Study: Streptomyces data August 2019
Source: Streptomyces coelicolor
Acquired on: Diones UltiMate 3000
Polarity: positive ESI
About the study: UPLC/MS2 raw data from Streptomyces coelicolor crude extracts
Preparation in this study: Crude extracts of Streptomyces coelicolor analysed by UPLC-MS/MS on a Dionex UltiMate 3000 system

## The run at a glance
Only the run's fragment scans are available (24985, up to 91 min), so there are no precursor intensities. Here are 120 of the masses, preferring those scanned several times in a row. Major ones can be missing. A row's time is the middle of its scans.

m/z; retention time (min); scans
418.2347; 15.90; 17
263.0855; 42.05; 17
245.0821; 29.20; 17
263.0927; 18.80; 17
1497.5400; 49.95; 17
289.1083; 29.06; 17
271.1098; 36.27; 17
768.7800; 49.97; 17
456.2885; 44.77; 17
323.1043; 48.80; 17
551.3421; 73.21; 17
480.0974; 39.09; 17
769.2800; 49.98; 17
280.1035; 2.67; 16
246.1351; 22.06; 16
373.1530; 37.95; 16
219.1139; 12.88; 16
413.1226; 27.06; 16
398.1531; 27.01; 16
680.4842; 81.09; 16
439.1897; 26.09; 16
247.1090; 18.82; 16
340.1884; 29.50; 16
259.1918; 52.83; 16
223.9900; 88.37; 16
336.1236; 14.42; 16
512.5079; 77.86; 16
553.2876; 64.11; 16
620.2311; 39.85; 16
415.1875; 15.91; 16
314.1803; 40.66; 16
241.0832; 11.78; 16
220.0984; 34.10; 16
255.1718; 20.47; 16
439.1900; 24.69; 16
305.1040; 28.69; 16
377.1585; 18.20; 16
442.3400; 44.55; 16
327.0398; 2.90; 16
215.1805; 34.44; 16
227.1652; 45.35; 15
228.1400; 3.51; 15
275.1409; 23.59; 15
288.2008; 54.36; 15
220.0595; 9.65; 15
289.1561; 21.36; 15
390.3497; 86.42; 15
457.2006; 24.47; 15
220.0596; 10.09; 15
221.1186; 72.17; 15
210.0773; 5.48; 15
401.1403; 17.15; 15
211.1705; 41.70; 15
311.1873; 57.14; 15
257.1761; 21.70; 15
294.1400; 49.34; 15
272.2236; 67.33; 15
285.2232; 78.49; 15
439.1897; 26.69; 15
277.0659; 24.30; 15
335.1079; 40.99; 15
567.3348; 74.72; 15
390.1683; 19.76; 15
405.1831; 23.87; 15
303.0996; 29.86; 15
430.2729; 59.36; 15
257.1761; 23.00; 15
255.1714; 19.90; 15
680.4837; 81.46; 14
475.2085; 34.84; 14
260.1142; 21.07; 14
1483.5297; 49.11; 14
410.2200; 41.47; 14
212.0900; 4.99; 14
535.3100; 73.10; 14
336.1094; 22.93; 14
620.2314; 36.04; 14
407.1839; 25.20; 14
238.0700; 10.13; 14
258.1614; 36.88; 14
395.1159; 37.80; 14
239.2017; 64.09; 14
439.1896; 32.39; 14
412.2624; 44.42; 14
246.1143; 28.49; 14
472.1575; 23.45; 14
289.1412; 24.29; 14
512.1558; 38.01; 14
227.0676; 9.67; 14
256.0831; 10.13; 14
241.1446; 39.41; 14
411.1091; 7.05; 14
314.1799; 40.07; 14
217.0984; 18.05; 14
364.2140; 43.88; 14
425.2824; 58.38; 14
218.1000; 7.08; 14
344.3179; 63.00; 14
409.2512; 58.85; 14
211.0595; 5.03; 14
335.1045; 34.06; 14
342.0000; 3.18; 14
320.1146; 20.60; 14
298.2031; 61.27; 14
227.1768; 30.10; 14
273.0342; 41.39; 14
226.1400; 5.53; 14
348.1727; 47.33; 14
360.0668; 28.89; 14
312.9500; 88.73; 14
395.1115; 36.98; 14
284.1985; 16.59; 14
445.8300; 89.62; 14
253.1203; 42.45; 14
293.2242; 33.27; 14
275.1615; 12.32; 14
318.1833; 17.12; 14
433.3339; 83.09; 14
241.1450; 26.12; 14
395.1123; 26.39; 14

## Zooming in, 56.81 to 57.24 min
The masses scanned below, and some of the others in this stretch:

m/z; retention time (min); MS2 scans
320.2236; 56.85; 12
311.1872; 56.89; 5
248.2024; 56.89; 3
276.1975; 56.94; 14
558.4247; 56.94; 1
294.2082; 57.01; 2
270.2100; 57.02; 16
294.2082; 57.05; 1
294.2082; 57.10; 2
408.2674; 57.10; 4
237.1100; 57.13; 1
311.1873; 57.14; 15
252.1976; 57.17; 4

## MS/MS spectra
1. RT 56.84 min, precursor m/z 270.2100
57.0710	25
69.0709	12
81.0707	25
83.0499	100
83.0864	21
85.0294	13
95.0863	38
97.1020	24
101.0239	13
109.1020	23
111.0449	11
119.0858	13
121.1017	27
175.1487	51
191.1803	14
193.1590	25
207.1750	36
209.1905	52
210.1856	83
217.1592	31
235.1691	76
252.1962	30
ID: Low-mass fragments fit 69.0709 C5H9+. No formula scored well. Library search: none.

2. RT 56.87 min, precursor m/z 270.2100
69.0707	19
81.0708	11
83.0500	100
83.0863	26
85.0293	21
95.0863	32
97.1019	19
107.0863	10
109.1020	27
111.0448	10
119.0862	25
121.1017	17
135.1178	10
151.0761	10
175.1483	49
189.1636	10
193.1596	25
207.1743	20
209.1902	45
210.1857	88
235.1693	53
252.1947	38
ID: Low-mass fragments fit 69.0707 C5H9+. No formula scored well. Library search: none.

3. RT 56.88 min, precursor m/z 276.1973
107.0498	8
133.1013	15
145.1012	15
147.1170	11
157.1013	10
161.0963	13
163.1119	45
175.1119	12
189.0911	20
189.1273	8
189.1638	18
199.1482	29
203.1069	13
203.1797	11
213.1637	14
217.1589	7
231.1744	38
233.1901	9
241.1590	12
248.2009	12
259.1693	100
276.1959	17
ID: Ion formula probably C17H26NO2+.
Fragment ions:
107.0498 C7H7O+
133.1013 C10H13+
145.1012 C11H13+
147.1170 C11H15+
157.1013 C12H13+
161.0963 C11H13O+
163.1119 C11H15O+
175.1119 C12H15O+
189.0911 C12H13O2+ (C5H13N lost)
189.1273 C13H17O+ (C4H9NO lost)
189.1638 C14H21+ (C3H5NO2 lost)
199.1482 C15H19+ (C2H7NO2 lost)
203.1069 C13H15O2+ (C4H11N lost)
203.1797 C15H23+ (C2H3NO2 lost)
213.1637 C16H21+ (CH5NO2 lost)
217.1589 C15H21O+ (C2H5NO lost)
231.1744 C16H23O+ (CH3NO lost)
233.1901 C16H25O+ (HNCO lost)
241.1590 C17H21O+ (H2O + NH3 lost)
248.2009 C16H26NO+ (CO lost)
259.1693 C17H23O2+ (NH3 lost)
276.1959 C17H26NO2+ (precursor)

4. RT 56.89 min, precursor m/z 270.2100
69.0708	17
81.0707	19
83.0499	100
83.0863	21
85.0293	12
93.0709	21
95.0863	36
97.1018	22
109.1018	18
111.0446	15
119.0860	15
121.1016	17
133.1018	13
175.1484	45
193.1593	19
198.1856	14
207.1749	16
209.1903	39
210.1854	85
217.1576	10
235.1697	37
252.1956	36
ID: Low-mass fragments fit 69.0708 C5H9+. No formula scored well. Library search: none.

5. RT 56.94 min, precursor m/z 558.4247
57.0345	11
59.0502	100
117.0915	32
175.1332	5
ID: Likely PPG (9), CC(O)COC(C)COC(C)COC(C)COC(C)COC(C)COC(C)COC(C)COC(C)CO (C27H56O10, [M+NH4]+). Likely class: Organooxygen compounds.
Fragment ions:
57.0345 C3H5O+
59.0502 C3H7O+
117.0915 C6H13O2+
175.1332 C9H19O3+
Structure candidates for C27H56O10 [M+NH4]+, most likely first:
PPG (9), CC(O)COC(C)COC(C)COC(C)COC(C)COC(C)COC(C)COC(C)COC(C)CO, p=0.87
none of these, p=0.13

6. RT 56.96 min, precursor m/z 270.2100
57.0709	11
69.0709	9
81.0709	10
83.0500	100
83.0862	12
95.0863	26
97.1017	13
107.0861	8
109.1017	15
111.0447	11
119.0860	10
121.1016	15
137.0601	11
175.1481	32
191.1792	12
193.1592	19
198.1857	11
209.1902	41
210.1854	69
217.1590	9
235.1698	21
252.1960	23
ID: Low-mass fragments fit 69.0709 C5H9+, 57.0709 C4H9+. No formula scored well. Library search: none.

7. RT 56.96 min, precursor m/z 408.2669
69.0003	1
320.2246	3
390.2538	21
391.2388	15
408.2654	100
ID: Ion C25H34N3O2+, likely [M+H]+ of C25H33N3O2; structure open.
Fragment ions:
320.2246 C22H28N2+•
390.2538 C25H32N3O+ (H2O lost)
391.2388 C25H31N2O2+ (NH3 lost)
408.2654 C25H34N3O2+ (precursor)

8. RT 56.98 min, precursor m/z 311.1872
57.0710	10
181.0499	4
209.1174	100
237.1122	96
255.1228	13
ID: Ion C17H27O5+, likely [M+H]+ of C17H26O5; structure open.
Fragment ions:
57.0710 C4H9+
181.0499 C9H9O4+
209.1174 C12H17O3+
237.1122 C13H17O4+ (C4H10O lost)
255.1228 C13H19O5+ (C4H8 lost)

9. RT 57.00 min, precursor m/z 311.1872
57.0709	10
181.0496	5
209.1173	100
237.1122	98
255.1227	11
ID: Ion C17H27O5+, likely [M+H]+ of C17H26O5; structure open.
Fragment ions:
57.0709 C4H9+
181.0496 C9H9O4+
209.1173 C12H17O3+
237.1122 C13H17O4+ (C4H10O lost)
255.1227 C13H19O5+ (C4H8 lost)

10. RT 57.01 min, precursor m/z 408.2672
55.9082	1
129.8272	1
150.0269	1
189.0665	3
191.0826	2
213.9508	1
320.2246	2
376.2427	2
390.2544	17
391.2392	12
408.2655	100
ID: Ion formula probably C25H34N3O2+. A better scan would help confirm this.
Fragment ions:
189.0665 C10H9N2O2+
191.0826 C10H11N2O2+
390.2544 C25H32N3O+ (H2O lost)
391.2392 C25H31N2O2+ (NH3 lost)
408.2655 C25H34N3O2+ (precursor)

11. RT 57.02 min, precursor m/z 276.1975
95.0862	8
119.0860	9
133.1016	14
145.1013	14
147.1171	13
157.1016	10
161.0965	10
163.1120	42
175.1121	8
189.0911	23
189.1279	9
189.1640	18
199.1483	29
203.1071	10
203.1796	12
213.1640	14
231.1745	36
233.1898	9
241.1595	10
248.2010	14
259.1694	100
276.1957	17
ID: Ion formula probably C17H26NO2+.
Fragment ions:
95.0862 C7H11+
119.0860 C9H11+
133.1016 C10H13+
145.1013 C11H13+
147.1171 C11H15+
157.1016 C12H13+
161.0965 C11H13O+
163.1120 C11H15O+
175.1121 C12H15O+
189.0911 C12H13O2+ (C5H13N lost)
189.1279 C13H17O+ (C4H9NO lost)
189.1640 C14H21+ (C3H5NO2 lost)
199.1483 C15H19+ (C2H7NO2 lost)
203.1071 C13H15O2+ (C4H11N lost)
203.1796 C15H23+ (C2H3NO2 lost)
213.1640 C16H21+ (CH5NO2 lost)
231.1745 C16H23O+ (CH3NO lost)
233.1898 C16H25O+ (HNCO lost)
241.1595 C17H21O+ (H2O + NH3 lost)
248.2010 C16H26NO+ (CO lost)
259.1694 C17H23O2+ (NH3 lost)
276.1957 C17H26NO2+ (precursor)

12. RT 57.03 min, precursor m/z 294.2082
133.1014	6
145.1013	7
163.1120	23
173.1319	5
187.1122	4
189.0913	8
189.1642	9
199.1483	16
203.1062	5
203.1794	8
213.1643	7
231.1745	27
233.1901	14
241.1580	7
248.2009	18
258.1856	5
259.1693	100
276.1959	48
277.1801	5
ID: The ion is C17H28NO3+.
Fragment ions:
133.1014 C10H13+
145.1013 C11H13+
163.1120 C11H15O+
189.1642 C14H21+
199.1483 C15H19+
203.1794 C15H23+ (C2H5NO3 lost)
213.1643 C16H21+
231.1745 C16H23O+ (CH5NO2 lost)
233.1901 C16H25O+ (CH3NO2 lost)
241.1580 C17H21O+ (2 H2O + NH3 lost)
248.2009 C16H26NO+ (CH2O2 lost)
258.1856 C17H24NO+ (2 H2O lost)
259.1693 C17H23O2+ (H2O + NH3 lost)
276.1959 C17H26NO2+ (H2O lost)
277.1801 C17H25O3+ (NH3 lost)

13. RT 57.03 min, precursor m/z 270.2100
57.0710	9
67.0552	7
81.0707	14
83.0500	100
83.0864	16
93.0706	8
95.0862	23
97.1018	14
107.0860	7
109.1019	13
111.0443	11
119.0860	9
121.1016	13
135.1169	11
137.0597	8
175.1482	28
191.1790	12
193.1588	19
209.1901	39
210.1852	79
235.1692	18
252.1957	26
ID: The ion is C15H28NO3+.
Fragment ions:
67.0552 C5H7+
81.0707 C6H9+
83.0500 C5H7O+
83.0864 C6H11+
93.0706 C7H9+
95.0862 C7H11+
97.1018 C7H13+
107.0860 C8H11+
109.1019 C8H13+
111.0443 C6H7O2+
119.0860 C9H11+
121.1016 C9H13+
135.1169 C10H15+
137.0597 C8H9O2+
175.1482 C13H19+
191.1790 C14H23+ (CH5NO3 lost)
193.1588 C13H21O+ (C2H7NO2 lost)
209.1901 C14H25O+ (CH3NO2 lost)
210.1852 C13H24NO+ (C2H4O2 lost)
235.1692 C15H23O2+ (H2O + NH3 lost)
252.1957 C15H26NO2+ (H2O lost)

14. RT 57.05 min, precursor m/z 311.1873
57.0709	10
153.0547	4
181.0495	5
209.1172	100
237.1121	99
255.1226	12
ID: Ion C17H27O5+, likely [M+H]+ of C17H26O5; structure open.
Fragment ions:
57.0709 C4H9+
153.0547 C8H9O3+
181.0495 C9H9O4+
209.1172 C12H17O3+
237.1121 C13H17O4+ (C4H10O lost)
255.1226 C13H19O5+ (C4H8 lost)

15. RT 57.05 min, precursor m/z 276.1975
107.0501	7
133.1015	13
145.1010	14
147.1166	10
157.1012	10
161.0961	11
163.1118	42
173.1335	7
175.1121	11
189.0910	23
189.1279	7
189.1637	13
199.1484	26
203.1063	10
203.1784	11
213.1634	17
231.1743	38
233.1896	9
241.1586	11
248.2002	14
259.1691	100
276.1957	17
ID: Ion formula probably C17H26NO2+.
Fragment ions:
107.0501 C7H7O+
133.1015 C10H13+
145.1010 C11H13+
147.1166 C11H15+
157.1012 C12H13+
161.0961 C11H13O+
163.1118 C11H15O+
173.1335 C13H17+
175.1121 C12H15O+
189.0910 C12H13O2+ (C5H13N lost)
189.1279 C13H17O+ (C4H9NO lost)
189.1637 C14H21+ (C3H5NO2 lost)
199.1484 C15H19+ (C2H7NO2 lost)
203.1063 C13H15O2+ (C4H11N lost)
213.1634 C16H21+ (CH5NO2 lost)
231.1743 C16H23O+ (CH3NO lost)
233.1896 C16H25O+ (HNCO lost)
241.1586 C17H21O+ (H2O + NH3 lost)
248.2002 C16H26NO+ (CO lost)
259.1691 C17H23O2+ (NH3 lost)
276.1957 C17H26NO2+ (precursor)

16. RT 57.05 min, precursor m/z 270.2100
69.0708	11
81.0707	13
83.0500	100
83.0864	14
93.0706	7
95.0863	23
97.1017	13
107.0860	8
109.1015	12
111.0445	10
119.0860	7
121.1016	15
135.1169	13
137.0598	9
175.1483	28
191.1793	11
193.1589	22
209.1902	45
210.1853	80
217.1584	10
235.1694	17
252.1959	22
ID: Low-mass fragments fit 69.0708 C5H9+. No formula scored well. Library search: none.

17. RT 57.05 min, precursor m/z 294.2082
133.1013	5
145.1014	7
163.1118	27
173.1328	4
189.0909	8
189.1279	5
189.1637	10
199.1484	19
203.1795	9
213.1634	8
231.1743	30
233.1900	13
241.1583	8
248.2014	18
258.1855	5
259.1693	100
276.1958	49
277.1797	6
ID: The ion is C17H28NO3+.
Fragment ions:
133.1013 C10H13+
145.1014 C11H13+
163.1118 C11H15O+
173.1328 C13H17+
189.1279 C13H17O+
189.1637 C14H21+
199.1484 C15H19+
203.1795 C15H23+ (C2H5NO3 lost)
213.1634 C16H21+
231.1743 C16H23O+ (CH5NO2 lost)
233.1900 C16H25O+ (CH3NO2 lost)
241.1583 C17H21O+ (2 H2O + NH3 lost)
248.2014 C16H26NO+ (CH2O2 lost)
258.1855 C17H24NO+ (2 H2O lost)
259.1693 C17H23O2+ (H2O + NH3 lost)
276.1958 C17H26NO2+ (H2O lost)
277.1797 C17H25O3+ (NH3 lost)

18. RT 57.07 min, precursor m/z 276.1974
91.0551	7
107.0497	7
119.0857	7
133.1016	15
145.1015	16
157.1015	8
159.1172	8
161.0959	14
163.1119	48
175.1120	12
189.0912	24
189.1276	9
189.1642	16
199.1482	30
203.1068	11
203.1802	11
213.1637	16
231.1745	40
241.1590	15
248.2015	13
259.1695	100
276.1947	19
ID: Ion formula probably C17H26NO2+.
Fragment ions:
91.0551 C7H7+
107.0497 C7H7O+
119.0857 C9H11+
133.1016 C10H13+
145.1015 C11H13+
157.1015 C12H13+
159.1172 C12H15+
161.0959 C11H13O+
163.1119 C11H15O+
175.1120 C12H15O+
189.0912 C12H13O2+ (C5H13N lost)
189.1276 C13H17O+ (C4H9NO lost)
189.1642 C14H21+ (C3H5NO2 lost)
199.1482 C15H19+ (C2H7NO2 lost)
203.1068 C13H15O2+ (C4H11N lost)
203.1802 C15H23+ (C2H3NO2 lost)
213.1637 C16H21+ (CH5NO2 lost)
231.1745 C16H23O+ (CH3NO lost)
241.1590 C17H21O+ (H2O + NH3 lost)
248.2015 C16H26NO+ (CO lost)
259.1695 C17H23O2+ (NH3 lost)
276.1947 C17H26NO2+ (precursor)

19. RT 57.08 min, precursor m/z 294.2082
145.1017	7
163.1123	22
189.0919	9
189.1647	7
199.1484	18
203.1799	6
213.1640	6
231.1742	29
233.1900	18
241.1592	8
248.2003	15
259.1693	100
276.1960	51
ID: The ion is C17H28NO3+.
Fragment ions:
145.1017 C11H13+
163.1123 C11H15O+
189.1647 C14H21+
199.1484 C15H19+
203.1799 C15H23+ (C2H5NO3 lost)
213.1640 C16H21+
231.1742 C16H23O+ (CH5NO2 lost)
233.1900 C16H25O+ (CH3NO2 lost)
241.1592 C17H21O+ (2 H2O + NH3 lost)
248.2003 C16H26NO+ (CH2O2 lost)
259.1693 C17H23O2+ (H2O + NH3 lost)
276.1960 C17H26NO2+ (H2O lost)

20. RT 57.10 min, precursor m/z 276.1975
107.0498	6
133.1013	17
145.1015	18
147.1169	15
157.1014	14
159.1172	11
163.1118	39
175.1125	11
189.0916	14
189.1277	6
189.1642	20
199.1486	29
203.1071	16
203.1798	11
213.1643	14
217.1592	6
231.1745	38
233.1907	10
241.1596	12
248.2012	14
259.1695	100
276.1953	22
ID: Ion formula probably C17H26NO2+.
Fragment ions:
107.0498 C7H7O+
133.1013 C10H13+
145.1015 C11H13+
147.1169 C11H15+
157.1014 C12H13+
159.1172 C12H15+
163.1118 C11H15O+
175.1125 C12H15O+
189.0916 C12H13O2+ (C5H13N lost)
189.1277 C13H17O+ (C4H9NO lost)
189.1642 C14H21+ (C3H5NO2 lost)
199.1486 C15H19+ (C2H7NO2 lost)
203.1071 C13H15O2+ (C4H11N lost)
203.1798 C15H23+ (C2H3NO2 lost)
213.1643 C16H21+ (CH5NO2 lost)
217.1592 C15H21O+ (C2H5NO lost)
231.1745 C16H23O+ (CH3NO lost)
233.1907 C16H25O+ (HNCO lost)
241.1596 C17H21O+ (H2O + NH3 lost)
248.2012 C16H26NO+ (CO lost)
259.1695 C17H23O2+ (NH3 lost)
276.1953 C17H26NO2+ (precursor)

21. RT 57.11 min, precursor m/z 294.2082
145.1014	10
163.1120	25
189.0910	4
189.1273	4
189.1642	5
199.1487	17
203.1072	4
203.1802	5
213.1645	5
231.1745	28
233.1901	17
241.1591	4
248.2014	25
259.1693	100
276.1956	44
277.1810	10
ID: The ion is C17H28NO3+.
Fragment ions:
145.1014 C11H13+
163.1120 C11H15O+
189.1273 C13H17O+
189.1642 C14H21+
199.1487 C15H19+
203.1802 C15H23+ (C2H5NO3 lost)
213.1645 C16H21+
231.1745 C16H23O+ (CH5NO2 lost)
233.1901 C16H25O+ (CH3NO2 lost)
241.1591 C17H21O+ (2 H2O + NH3 lost)
248.2014 C16H26NO+ (CH2O2 lost)
259.1693 C17H23O2+ (H2O + NH3 lost)
276.1956 C17H26NO2+ (H2O lost)
277.1810 C17H25O3+ (NH3 lost)

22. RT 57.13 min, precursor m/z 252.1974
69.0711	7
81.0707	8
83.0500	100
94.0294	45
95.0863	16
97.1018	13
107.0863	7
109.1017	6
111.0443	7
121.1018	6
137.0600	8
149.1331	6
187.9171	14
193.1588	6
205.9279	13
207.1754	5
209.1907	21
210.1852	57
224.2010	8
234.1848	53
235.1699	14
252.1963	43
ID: The ion is C15H26NO2+.
Fragment ions:
81.0707 C6H9+
83.0500 C5H7O+
94.0294 C5H4NO+
95.0863 C7H11+
97.1018 C7H13+
107.0863 C8H11+
109.1017 C8H13+
111.0443 C6H7O2+
121.1018 C9H13+
137.0600 C8H9O2+
149.1331 C11H17+
193.1588 C13H21O+ (C2H5NO lost)
207.1754 C14H23O+ (CH3NO lost)
209.1907 C14H25O+ (HNCO lost)
210.1852 C13H24NO+ (C2H2O lost)
224.2010 C14H26NO+ (CO lost)
234.1848 C15H24NO+ (H2O lost)
235.1699 C15H23O2+ (NH3 lost)
252.1963 C15H26NO2+ (precursor)

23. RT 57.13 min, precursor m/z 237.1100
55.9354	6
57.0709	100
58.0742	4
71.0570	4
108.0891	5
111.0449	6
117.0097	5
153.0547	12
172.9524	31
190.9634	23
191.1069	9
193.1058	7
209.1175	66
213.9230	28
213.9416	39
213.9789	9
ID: Low-mass fragments fit 111.0449 C6H7O2+, 57.0709 C4H9+. No formula scored well. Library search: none.

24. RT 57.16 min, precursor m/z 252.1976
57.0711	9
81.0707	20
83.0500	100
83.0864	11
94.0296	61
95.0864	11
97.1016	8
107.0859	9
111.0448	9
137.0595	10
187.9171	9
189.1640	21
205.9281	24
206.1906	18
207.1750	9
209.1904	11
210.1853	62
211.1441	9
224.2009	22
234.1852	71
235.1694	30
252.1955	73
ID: The ion is C15H26NO2+.
Fragment ions:
81.0707 C6H9+
83.0500 C5H7O+
83.0864 C6H11+
94.0296 C5H4NO+
95.0864 C7H11+
97.1016 C7H13+
107.0859 C8H11+
111.0448 C6H7O2+
137.0595 C8H9O2+
189.1640 C14H21+ (CH5NO2 lost)
206.1906 C14H24N+ (CH2O2 lost)
207.1750 C14H23O+ (CH3NO lost)
209.1904 C14H25O+ (HNCO lost)
210.1853 C13H24NO+ (C2H2O lost)
224.2009 C14H26NO+ (CO lost)
234.1852 C15H24NO+ (H2O lost)
235.1694 C15H23O2+ (NH3 lost)
252.1955 C15H26NO2+ (precursor)

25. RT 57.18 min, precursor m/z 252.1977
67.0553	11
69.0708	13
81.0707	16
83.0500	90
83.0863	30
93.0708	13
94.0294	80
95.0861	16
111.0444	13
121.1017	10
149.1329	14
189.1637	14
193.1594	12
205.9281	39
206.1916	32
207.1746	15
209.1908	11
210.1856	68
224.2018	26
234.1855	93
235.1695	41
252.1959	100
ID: The ion is C15H26NO2+.
Fragment ions:
67.0553 C5H7+
69.0708 C5H9+
81.0707 C6H9+
83.0500 C5H7O+
83.0863 C6H11+
93.0708 C7H9+
94.0294 C5H4NO+
95.0861 C7H11+
111.0444 C6H7O2+
121.1017 C9H13+
149.1329 C11H17+
189.1637 C14H21+ (CH5NO2 lost)
193.1594 C13H21O+ (C2H5NO lost)
206.1916 C14H24N+ (CH2O2 lost)
207.1746 C14H23O+ (CH3NO lost)
209.1908 C14H25O+ (HNCO lost)
210.1856 C13H24NO+ (C2H2O lost)
224.2018 C14H26NO+ (CO lost)
234.1855 C15H24NO+ (H2O lost)
235.1695 C15H23O2+ (NH3 lost)
252.1959 C15H26NO2+ (precursor)

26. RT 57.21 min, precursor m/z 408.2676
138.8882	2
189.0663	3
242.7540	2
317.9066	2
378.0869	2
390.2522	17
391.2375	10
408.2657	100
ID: Ion formula probably C25H34N3O2+. A better scan would help confirm this.

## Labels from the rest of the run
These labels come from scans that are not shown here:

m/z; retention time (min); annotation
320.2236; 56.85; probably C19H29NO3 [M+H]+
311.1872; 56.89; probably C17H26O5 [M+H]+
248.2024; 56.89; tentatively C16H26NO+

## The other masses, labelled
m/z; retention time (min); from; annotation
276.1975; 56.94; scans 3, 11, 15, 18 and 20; tentatively C17H26NO2+
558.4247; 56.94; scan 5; likely PPG (9), C27H56O10 [M+NH4]+, usually a lab contaminant
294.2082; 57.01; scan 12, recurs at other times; C17H28NO3+ (perhaps background, or a peak's tail)
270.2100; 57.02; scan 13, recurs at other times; C15H28NO3+ (perhaps background, or a peak's tail)
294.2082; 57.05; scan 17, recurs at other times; C17H28NO3+ (perhaps background, or a peak's tail)
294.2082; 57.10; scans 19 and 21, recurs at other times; C17H28NO3+ (perhaps background, or a peak's tail)
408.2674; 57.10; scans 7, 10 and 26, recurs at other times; probably C25H33N3O2 [M+H]+ (perhaps background, or a peak's tail)
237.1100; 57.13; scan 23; no label
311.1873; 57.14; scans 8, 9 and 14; probably C17H26O5 [M+H]+
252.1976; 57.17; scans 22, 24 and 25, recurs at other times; C15H26NO2+ (perhaps background, or a peak's tail)